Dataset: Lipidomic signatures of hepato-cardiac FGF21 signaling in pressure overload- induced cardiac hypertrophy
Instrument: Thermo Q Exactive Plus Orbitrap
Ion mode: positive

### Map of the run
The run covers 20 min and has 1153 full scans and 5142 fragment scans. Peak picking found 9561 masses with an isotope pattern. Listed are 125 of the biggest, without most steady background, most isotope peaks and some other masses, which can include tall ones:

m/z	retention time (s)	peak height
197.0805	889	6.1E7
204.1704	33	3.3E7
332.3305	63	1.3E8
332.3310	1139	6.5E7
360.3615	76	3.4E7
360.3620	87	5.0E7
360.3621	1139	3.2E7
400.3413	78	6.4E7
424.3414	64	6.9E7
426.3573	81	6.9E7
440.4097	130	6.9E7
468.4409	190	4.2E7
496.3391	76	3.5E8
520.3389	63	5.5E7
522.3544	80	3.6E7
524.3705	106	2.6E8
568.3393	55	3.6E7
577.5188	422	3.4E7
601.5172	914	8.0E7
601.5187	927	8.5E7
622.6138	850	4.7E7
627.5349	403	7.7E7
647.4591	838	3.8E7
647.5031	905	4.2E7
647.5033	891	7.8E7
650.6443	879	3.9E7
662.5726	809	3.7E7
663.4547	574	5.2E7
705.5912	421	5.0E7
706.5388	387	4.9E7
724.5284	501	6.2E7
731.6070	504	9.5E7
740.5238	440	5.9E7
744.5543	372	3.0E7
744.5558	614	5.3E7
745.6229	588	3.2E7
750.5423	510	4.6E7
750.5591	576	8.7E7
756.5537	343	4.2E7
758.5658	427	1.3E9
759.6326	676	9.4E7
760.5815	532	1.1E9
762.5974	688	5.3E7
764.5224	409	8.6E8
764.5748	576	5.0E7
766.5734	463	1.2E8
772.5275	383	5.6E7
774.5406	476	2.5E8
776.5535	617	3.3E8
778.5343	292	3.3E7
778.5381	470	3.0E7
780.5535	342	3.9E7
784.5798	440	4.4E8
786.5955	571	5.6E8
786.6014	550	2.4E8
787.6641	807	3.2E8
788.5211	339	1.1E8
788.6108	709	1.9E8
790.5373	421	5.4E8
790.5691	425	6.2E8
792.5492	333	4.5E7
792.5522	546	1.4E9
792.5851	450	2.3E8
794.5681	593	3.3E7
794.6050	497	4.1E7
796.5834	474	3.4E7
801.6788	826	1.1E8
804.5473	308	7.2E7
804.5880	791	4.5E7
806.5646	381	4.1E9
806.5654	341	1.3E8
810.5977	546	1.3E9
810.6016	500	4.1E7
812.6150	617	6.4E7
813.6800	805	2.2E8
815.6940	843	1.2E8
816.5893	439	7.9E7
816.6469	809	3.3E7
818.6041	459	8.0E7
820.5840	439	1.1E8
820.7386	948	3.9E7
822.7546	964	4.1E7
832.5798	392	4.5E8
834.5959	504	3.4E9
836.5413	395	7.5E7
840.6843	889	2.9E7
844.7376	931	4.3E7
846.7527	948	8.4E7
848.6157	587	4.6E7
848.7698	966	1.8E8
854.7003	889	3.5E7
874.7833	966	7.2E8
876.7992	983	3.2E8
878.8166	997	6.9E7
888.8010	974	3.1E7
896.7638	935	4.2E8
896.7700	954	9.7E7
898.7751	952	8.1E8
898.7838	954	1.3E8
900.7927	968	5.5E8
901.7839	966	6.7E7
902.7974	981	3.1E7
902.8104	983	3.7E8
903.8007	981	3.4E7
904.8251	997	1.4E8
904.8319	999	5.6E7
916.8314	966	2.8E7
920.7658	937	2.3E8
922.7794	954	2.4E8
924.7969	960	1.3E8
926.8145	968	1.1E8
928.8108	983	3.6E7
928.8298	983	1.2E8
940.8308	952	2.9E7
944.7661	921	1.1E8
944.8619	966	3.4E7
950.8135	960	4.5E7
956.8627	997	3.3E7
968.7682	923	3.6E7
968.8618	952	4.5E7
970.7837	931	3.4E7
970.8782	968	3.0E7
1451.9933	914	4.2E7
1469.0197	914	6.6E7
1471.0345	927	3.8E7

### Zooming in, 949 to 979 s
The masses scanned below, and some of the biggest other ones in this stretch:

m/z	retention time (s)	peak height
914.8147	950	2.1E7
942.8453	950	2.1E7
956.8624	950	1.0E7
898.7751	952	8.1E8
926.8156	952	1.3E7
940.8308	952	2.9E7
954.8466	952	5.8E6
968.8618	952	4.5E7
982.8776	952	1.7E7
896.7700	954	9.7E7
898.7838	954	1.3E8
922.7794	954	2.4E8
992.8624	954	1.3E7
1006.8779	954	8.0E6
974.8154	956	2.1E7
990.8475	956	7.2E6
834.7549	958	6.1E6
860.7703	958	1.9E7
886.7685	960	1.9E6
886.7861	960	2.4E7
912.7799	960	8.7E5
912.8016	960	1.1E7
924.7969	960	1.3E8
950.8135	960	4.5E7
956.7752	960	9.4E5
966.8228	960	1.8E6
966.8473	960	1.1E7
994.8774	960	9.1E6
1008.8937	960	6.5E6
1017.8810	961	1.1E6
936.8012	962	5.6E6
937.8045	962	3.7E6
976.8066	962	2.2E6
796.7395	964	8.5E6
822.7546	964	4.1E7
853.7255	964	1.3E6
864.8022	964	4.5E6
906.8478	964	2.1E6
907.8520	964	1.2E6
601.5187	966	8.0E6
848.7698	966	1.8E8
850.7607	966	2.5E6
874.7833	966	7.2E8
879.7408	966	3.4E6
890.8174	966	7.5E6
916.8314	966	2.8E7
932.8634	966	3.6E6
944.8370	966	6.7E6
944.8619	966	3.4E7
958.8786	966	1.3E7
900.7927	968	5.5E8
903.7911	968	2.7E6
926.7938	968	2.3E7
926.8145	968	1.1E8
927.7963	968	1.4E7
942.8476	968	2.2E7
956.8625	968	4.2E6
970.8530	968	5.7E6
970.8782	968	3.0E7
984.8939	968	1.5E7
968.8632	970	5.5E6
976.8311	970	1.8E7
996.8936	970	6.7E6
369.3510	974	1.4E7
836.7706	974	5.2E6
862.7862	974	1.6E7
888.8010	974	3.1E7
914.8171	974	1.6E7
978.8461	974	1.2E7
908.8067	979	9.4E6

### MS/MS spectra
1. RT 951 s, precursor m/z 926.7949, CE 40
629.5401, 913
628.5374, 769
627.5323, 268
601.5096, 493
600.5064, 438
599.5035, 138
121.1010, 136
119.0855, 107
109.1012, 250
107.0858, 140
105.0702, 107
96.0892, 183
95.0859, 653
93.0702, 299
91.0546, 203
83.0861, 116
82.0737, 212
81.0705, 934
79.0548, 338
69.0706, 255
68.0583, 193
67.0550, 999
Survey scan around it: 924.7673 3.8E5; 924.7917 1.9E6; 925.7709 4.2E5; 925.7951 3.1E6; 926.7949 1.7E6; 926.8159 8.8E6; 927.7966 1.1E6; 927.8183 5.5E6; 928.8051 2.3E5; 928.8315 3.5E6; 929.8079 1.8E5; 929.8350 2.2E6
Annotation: Fragments with one fitting formula: 121.1010 C9H13+, 119.0855 C9H11+, 109.1012 C8H13+, 107.0858 C8H11+, 105.0702 C8H9+, 95.0859 C7H11+, 93.0702 C7H9+, 91.0546 C7H7+, 83.0861 C6H11+, 81.0705 C6H9+, 79.0548 C6H7+, 69.0706 C5H9+, 67.0550 C5H7+. Commonly read as 91.0546 (benzyl or tropylium), though other structures fit. The spectrum may be mixed.

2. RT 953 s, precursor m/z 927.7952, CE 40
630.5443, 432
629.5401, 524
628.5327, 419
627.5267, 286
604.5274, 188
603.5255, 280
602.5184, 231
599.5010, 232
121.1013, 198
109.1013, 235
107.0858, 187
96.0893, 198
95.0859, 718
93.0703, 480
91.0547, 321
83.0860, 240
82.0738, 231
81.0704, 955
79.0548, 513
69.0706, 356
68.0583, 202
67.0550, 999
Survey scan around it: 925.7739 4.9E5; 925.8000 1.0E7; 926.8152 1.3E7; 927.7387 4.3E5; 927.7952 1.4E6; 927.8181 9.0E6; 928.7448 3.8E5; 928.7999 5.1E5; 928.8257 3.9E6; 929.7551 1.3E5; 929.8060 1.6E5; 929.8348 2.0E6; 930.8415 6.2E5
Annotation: Fragments with one fitting formula: 121.1013 C9H13+, 109.1013 C8H13+, 107.0858 C8H11+, 95.0859 C7H11+, 93.0703 C7H9+, 91.0547 C7H7+, 83.0860 C6H11+, 81.0704 C6H9+, 79.0548 C6H7+, 69.0706 C5H9+, 67.0550 C5H7+. Commonly read as 91.0547 (benzyl or tropylium), though other structures fit. The spectrum may be mixed.

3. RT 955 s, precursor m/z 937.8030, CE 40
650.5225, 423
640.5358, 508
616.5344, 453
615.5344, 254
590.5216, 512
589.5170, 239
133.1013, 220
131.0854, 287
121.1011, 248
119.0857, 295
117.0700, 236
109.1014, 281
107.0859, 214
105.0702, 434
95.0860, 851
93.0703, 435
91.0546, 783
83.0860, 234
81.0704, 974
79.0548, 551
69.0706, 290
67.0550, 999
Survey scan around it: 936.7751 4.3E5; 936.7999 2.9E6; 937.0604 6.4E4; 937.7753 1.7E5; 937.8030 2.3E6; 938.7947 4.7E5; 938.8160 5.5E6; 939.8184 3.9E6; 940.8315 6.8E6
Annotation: Fragments with one fitting formula: 133.1013 C10H13+, 131.0854 C10H11+, 121.1011 C9H13+, 119.0857 C9H11+, 117.0700 C9H9+, 109.1014 C8H13+, 107.0859 C8H11+, 105.0702 C8H9+, 95.0860 C7H11+, 93.0703 C7H9+, 91.0546 C7H7+, 83.0860 C6H11+, 81.0704 C6H9+, 79.0548 C6H7+, 69.0706 C5H9+, 67.0550 C5H7+. Commonly read as 91.0546 (benzyl or tropylium), though other structures fit.

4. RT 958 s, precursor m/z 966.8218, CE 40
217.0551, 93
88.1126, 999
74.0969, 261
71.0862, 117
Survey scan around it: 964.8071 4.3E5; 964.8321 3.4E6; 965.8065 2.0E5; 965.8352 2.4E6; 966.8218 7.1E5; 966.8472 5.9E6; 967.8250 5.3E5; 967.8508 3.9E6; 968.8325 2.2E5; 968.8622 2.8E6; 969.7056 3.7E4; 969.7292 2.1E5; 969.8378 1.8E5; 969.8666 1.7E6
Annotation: Tentative composition C62H110NO6+. The selected precursor is its M+2 isotope peak. Confidence 0.55. The spectrum may be mixed.

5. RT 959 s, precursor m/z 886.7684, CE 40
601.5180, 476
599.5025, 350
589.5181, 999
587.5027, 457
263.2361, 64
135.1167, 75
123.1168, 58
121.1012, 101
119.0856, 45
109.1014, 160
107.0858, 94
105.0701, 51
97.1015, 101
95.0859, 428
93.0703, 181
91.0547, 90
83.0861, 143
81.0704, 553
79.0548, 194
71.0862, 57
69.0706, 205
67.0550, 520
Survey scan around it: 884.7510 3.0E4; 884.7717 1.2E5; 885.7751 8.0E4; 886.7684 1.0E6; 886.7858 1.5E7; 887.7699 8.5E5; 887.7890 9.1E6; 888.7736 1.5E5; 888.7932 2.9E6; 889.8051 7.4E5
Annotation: Fragments with one fitting formula: 135.1167 C10H15+, 123.1168 C9H15+, 121.1012 C9H13+, 109.1014 C8H13+, 107.0858 C8H11+, 105.0701 C8H9+, 97.1015 C7H13+, 95.0859 C7H11+, 93.0703 C7H9+, 91.0547 C7H7+, 83.0861 C6H11+, 81.0704 C6H9+, 79.0548 C6H7+, 71.0862 C5H11+, 69.0706 C5H9+, 67.0550 C5H7+. The spectrum may be mixed.

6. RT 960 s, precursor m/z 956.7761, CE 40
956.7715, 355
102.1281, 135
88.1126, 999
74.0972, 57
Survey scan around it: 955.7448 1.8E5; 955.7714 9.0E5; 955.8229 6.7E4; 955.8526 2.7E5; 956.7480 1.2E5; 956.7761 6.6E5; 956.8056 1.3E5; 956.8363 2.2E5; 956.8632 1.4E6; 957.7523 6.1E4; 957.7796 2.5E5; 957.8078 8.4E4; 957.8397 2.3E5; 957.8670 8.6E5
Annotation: Composition C61H104NaO6+; not identified further. The selected precursor is its M+1 isotope peak. The spectrum may be mixed.

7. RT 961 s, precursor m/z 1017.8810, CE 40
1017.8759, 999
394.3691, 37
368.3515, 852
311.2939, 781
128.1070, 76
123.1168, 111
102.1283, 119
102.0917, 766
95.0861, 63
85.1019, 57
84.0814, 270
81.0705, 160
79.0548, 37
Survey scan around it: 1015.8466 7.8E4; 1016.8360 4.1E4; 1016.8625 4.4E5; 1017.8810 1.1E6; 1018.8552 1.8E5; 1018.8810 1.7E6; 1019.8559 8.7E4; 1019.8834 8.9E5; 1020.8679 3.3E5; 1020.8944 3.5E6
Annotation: Fragments with one fitting formula: 123.1168 C9H15+, 102.1283 C6H16N+, 95.0861 C7H11+, 85.1019 C6H13+, 84.0814 C5H10N+, 81.0705 C6H9+. Commonly read as 84.0814 (lysine or pipecolate immonium), though other structures fit.

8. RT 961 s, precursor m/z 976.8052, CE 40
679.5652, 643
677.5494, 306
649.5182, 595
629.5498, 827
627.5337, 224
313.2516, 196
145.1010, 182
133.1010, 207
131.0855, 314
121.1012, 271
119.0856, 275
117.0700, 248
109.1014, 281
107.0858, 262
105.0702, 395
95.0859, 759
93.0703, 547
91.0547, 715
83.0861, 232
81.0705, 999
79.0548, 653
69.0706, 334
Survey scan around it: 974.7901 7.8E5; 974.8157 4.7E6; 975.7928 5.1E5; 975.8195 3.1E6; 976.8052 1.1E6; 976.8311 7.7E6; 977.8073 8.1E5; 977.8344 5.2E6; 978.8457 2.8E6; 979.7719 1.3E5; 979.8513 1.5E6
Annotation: Fragments with one fitting formula: 145.1010 C11H13+, 133.1010 C10H13+, 131.0855 C10H11+, 121.1012 C9H13+, 119.0856 C9H11+, 117.0700 C9H9+, 109.1014 C8H13+, 107.0858 C8H11+, 105.0702 C8H9+, 95.0859 C7H11+, 93.0703 C7H9+, 91.0547 C7H7+, 83.0861 C6H11+, 81.0705 C6H9+, 79.0548 C6H7+, 69.0706 C5H9+. Commonly read as 91.0547 (benzyl or tropylium), though other structures fit. The spectrum may be mixed.

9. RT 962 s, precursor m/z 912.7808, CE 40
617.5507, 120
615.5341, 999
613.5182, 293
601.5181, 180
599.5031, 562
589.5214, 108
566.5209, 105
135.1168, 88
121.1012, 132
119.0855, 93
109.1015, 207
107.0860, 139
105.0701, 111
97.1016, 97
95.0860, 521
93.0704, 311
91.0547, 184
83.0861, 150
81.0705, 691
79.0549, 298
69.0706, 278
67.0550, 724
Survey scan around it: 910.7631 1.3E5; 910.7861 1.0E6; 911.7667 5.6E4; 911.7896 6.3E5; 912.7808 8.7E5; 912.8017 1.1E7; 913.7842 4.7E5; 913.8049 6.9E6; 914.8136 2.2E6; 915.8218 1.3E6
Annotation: Fragments with one fitting formula: 135.1168 C10H15+, 121.1012 C9H13+, 119.0855 C9H11+, 109.1015 C8H13+, 107.0860 C8H11+, 105.0701 C8H9+, 97.1016 C7H13+, 95.0860 C7H11+, 93.0704 C7H9+, 91.0547 C7H7+, 83.0861 C6H11+, 81.0705 C6H9+, 79.0549 C6H7+, 69.0706 C5H9+, 67.0550 C5H7+. Commonly read as 91.0547 (benzyl or tropylium), though other structures fit. The spectrum may be mixed.

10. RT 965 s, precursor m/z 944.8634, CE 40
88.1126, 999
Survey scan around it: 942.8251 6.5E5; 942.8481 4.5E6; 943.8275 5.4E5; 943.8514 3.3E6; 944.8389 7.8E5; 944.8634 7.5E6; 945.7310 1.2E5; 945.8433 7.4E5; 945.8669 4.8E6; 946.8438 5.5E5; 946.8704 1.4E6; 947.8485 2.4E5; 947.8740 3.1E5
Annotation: Tentative composition C60H114NO6+. Confidence 0.87.

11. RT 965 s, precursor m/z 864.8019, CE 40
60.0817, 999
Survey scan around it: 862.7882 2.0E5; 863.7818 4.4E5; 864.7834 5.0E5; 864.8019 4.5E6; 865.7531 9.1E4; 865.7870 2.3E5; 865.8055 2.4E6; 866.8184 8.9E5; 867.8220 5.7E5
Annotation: Tentative composition C54H106NO6+. Confidence 0.77.
Annotated peaks:
60.0817 C3H10N+

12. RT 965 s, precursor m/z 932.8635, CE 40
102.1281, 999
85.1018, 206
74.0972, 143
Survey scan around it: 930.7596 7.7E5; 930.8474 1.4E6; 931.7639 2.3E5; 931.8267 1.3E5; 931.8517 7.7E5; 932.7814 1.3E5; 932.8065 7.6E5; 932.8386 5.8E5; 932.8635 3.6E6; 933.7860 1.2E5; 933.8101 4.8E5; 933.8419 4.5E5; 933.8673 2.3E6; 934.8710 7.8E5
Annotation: Tentative composition C59H114NO6+. Confidence 0.80.
Annotated peaks:
85.1018 C6H13+

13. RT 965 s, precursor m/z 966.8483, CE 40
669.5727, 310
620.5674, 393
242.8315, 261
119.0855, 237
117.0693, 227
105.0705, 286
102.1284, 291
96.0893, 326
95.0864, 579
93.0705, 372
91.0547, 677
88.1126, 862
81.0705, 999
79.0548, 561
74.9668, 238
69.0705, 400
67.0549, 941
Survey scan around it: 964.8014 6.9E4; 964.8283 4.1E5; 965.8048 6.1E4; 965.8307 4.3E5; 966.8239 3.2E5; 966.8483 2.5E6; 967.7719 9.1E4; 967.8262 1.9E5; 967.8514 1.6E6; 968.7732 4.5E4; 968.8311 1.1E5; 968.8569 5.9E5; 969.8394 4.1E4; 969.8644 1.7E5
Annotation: Tentative composition C60H113NNaO6+. This ion alone may not settle the call. Confidence 0.81.
Annotated peaks:
669.5727 C41H76NNaO4+•
620.5674 C39H74NO4+
119.0855 C9H11+
117.0693 C9H9+
105.0705 C8H9+
102.1284 C6H16N+
95.0864 C7H11+
93.0705 C7H9+
91.0547 C7H7+
88.1126 C5H14N+
81.0705 C6H9+
79.0548 C6H7+
69.0705 C5H9+
67.0549 C5H7+

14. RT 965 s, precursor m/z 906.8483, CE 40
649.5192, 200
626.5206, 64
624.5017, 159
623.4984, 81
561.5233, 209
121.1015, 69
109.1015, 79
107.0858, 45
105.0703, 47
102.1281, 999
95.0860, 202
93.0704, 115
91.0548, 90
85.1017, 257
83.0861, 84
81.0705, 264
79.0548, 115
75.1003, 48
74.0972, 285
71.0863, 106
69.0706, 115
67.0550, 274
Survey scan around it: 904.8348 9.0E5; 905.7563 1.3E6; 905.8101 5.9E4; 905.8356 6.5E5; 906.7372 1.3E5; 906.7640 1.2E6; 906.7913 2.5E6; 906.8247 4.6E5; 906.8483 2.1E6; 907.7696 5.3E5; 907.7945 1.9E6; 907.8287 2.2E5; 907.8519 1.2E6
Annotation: Composition C57H112NO6+; not identified further. Confidence 0.91. Likely class: Glycerolipids. A better scan would help confirm this. The spectrum may be mixed.
Annotated peaks:
561.5233 C37H69O3+
121.1015 C9H13+
109.1015 C8H13+
107.0858 C8H11+
105.0703 C8H9+
95.0860 C7H11+
93.0704 C7H9+
91.0548 C7H7+
85.1017 C6H13+
83.0861 C6H11+
81.0705 C6H9+
79.0548 C6H7+
71.0863 C5H11+
69.0706 C5H9+
67.0550 C5H7+

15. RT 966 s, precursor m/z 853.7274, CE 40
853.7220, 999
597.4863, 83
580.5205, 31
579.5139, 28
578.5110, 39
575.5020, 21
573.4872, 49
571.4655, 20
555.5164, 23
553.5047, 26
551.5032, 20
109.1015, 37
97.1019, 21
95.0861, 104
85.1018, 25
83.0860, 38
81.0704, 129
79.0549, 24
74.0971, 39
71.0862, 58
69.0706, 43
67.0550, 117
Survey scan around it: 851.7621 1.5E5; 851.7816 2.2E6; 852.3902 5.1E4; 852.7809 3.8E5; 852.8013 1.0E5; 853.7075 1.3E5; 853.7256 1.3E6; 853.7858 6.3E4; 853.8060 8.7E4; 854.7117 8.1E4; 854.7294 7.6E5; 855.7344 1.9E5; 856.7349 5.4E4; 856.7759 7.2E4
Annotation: Likely formula C53H98O6 ([M+Na]+, ion C53H98NaO6+). Confidence 0.72.
Annotated peaks:
853.7220 precursor
597.4863 C37H66NaO4+
580.5205 C38H69NaO2+•
579.5139 C38H68NaO2+
109.1015 C8H13+
97.1019 C7H13+
95.0861 C7H11+
85.1018 C6H13+
83.0860 C6H11+
81.0704 C6H9+
79.0549 C6H7+
71.0862 C5H11+
69.0706 C5H9+
67.0550 C5H7+

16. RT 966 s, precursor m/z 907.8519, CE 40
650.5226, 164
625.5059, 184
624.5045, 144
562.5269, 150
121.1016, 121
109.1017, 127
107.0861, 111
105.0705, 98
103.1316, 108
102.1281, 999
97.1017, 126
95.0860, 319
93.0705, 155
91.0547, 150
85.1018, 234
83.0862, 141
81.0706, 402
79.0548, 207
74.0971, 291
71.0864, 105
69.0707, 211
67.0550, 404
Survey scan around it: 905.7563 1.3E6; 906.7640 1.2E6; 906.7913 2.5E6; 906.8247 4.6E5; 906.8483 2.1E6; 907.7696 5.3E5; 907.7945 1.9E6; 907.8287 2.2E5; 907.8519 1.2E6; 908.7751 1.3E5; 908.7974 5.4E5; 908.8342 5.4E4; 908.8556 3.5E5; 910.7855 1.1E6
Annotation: Composition C57H112NO6+; not identified further. Confidence 0.91. Likely class: Glycerolipids. The selected precursor is its M+1 isotope peak. The spectrum may be mixed.

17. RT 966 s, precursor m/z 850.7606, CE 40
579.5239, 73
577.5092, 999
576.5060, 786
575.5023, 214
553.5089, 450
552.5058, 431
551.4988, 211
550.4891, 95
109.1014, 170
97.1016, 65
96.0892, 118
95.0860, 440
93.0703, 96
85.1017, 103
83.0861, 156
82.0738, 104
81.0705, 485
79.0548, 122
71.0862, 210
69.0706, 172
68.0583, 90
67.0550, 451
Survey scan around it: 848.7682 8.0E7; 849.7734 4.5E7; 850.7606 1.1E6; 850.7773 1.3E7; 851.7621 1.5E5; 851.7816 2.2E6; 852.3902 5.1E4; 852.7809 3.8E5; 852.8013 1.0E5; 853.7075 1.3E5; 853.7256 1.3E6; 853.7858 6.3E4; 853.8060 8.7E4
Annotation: Fragments with one fitting formula: 109.1014 C8H13+, 97.1016 C7H13+, 95.0860 C7H11+, 93.0703 C7H9+, 85.1017 C6H13+, 83.0861 C6H11+, 81.0705 C6H9+, 79.0548 C6H7+, 71.0862 C5H11+, 69.0706 C5H9+, 67.0550 C5H7+. The spectrum may be mixed.

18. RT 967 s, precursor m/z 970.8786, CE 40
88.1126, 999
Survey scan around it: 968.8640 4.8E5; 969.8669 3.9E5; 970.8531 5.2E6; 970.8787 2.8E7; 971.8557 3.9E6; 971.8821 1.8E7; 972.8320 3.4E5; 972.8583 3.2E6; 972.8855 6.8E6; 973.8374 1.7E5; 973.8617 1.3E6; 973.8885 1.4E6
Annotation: Tentative composition C62H116NO6+. A better scan would help confirm this. Confidence 0.86.

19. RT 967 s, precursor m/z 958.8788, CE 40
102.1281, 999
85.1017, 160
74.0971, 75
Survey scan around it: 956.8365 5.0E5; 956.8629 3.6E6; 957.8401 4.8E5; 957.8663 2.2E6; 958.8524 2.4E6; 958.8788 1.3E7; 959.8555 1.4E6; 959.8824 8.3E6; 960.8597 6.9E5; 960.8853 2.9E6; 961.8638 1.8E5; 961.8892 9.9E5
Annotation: Tentative composition C61H116NO6+. Confidence 0.88. Likely class: Glycerolipids.
Annotated peaks:
85.1017 C6H13+

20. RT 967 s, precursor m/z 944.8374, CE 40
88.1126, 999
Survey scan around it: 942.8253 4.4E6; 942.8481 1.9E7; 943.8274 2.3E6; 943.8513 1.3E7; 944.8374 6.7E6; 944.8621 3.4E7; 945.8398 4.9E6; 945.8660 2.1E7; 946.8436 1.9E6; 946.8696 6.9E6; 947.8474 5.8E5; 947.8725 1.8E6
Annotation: Tentative composition C60H112NO6+. The selected precursor is its M+2 isotope peak. Confidence 0.52. The spectrum may be mixed.

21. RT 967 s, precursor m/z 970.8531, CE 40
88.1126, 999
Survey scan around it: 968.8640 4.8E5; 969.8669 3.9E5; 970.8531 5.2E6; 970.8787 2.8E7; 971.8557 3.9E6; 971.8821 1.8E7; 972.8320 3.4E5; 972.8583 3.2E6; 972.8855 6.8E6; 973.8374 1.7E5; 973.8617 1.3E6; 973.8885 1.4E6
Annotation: Tentative composition C62H114NO6+. The selected precursor is its M+2 isotope peak. Confidence 0.52. The spectrum may be mixed.

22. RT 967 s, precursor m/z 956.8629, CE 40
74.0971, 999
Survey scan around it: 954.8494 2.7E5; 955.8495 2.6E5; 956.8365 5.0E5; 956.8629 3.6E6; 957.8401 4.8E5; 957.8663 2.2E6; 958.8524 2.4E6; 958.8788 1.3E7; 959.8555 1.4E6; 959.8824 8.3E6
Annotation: Composition C61H114NO6+; not identified further. Confidence 0.95.

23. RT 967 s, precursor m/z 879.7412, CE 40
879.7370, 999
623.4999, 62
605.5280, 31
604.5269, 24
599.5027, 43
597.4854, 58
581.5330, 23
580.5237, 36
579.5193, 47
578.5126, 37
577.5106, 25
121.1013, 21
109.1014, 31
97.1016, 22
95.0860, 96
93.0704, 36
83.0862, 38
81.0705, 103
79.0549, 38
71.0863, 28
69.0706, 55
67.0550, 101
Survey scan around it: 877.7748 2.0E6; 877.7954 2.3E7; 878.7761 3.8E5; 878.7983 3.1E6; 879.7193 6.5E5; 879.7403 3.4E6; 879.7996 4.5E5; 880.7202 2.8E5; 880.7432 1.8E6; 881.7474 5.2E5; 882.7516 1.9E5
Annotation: Fragments with one fitting formula: 121.1013 C9H13+, 109.1014 C8H13+, 97.1016 C7H13+, 95.0860 C7H11+, 93.0704 C7H9+, 83.0862 C6H11+, 81.0705 C6H9+, 79.0549 C6H7+, 71.0863 C5H11+, 69.0706 C5H9+, 67.0550 C5H7+.

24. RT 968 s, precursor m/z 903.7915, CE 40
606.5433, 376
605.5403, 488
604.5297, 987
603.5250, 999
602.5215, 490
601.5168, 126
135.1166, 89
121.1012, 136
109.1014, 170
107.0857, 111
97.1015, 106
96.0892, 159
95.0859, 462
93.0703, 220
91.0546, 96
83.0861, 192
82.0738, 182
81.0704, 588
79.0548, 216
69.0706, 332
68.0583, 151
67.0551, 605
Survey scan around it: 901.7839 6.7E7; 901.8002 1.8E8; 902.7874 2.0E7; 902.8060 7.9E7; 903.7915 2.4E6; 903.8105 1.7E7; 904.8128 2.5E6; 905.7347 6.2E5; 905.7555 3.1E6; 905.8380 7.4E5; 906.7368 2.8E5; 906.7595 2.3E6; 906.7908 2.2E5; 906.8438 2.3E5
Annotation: Fragments with one fitting formula: 135.1166 C10H15+, 121.1012 C9H13+, 109.1014 C8H13+, 107.0857 C8H11+, 97.1015 C7H13+, 95.0859 C7H11+, 93.0703 C7H9+, 91.0546 C7H7+, 83.0861 C6H11+, 81.0704 C6H9+, 79.0548 C6H7+, 69.0706 C5H9+, 67.0551 C5H7+. The spectrum may be mixed.

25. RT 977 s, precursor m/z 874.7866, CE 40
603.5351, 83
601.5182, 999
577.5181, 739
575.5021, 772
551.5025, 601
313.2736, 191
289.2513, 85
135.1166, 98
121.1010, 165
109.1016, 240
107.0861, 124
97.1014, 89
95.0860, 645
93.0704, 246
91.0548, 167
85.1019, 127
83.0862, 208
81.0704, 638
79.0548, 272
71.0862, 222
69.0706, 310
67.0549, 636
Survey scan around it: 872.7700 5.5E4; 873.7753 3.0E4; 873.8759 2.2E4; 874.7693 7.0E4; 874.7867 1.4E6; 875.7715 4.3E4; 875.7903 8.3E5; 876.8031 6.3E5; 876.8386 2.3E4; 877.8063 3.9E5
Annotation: triacylglycerol; TG 52:3; C55H100O6; [M+NH4]+. Only the total of carbons and double bonds is known.
Annotated peaks:
603.5351 C39H71O4+
601.5182 C39H69O4+
577.5181 C37H69O4+
575.5021 C37H67O4+
551.5025 C35H67O4+
313.2736 C19H37O3+
135.1166 C10H15+
121.1010 C9H13+
109.1016 C8H13+
107.0861 C8H11+
97.1014 C7H13+
95.0860 C7H11+
93.0704 C7H9+
91.0548 C7H7+
85.1019 C6H13+
83.0862 C6H11+
81.0704 C6H9+
79.0548 C6H7+
71.0862 C5H11+
69.0706 C5H9+
67.0549 C5H7+

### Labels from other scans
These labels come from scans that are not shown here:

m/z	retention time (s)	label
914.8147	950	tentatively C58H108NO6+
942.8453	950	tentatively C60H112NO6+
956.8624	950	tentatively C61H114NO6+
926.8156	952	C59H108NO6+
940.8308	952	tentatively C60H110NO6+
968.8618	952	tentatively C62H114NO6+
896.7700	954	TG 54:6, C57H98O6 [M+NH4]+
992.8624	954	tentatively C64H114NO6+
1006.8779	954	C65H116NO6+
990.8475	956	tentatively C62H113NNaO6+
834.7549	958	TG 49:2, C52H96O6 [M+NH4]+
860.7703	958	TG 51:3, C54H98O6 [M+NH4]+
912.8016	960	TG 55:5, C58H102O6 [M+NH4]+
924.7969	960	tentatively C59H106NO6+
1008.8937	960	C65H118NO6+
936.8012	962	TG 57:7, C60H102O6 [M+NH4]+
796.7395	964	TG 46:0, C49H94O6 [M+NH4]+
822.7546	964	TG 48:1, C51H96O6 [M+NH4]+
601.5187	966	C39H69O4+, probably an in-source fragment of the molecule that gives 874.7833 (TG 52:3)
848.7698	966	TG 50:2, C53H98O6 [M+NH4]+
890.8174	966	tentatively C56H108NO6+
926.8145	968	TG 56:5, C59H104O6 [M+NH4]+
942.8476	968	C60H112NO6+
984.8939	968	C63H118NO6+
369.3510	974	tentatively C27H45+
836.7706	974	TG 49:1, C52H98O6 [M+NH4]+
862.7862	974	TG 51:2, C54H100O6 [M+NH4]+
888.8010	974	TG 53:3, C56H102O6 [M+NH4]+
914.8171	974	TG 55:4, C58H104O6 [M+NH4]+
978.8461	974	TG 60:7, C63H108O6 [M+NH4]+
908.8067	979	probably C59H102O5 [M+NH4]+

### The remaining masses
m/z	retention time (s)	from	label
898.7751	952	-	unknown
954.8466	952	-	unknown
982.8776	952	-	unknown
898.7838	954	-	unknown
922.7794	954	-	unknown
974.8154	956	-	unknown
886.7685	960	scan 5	unknown
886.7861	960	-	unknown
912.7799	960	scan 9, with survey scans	probably an isotope peak of 910.7860
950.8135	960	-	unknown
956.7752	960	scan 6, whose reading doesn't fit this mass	unknown
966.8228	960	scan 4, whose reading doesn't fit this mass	unknown
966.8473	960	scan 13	tentatively C60H113NNaO6+
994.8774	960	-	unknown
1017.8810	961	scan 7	unknown
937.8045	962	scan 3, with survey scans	probably an isotope peak of 936.8012
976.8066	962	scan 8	unknown
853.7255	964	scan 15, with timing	probably [M+Na]+ of the molecule that gives 848.7698 (TG 50:2)
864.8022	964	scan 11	tentatively C54H106NO6+
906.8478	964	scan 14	probably C57H112NO6+ (the spectrum may be mixed)
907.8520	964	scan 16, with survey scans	probably an isotope peak of 906.8478
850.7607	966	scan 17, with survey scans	probably an isotope peak of 848.7698
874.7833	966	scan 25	TG 52:3, C55H100O6 [M+NH4]+
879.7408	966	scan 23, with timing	probably [M+Na]+ of the molecule that gives 874.7833 (TG 52:3)
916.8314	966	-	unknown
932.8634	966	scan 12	tentatively C59H114NO6+
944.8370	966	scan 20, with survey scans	probably an isotope peak of 942.8476
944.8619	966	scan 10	tentatively C60H114NO6+
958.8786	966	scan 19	tentatively C61H116NO6+
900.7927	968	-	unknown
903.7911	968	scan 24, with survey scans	probably an isotope peak of 900.7927
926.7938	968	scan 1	unknown
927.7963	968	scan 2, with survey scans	probably an isotope peak of 926.7938
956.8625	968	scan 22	C61H114NO6+
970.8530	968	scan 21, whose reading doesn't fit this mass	unknown
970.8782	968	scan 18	tentatively C62H116NO6+
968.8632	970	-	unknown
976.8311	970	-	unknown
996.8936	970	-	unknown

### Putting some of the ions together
- At 966 s, 3 masses probably come from one molecule, TG 52:3 (C55H100O6): 874.7833 [M+NH4]+, 879.7408 [M+Na]+ and 601.5187 fragment.
- At 966 s, 2 masses probably come from one molecule, TG 50:2 (C53H98O6): 848.7698 [M+NH4]+ and 853.7255 [M+Na]+.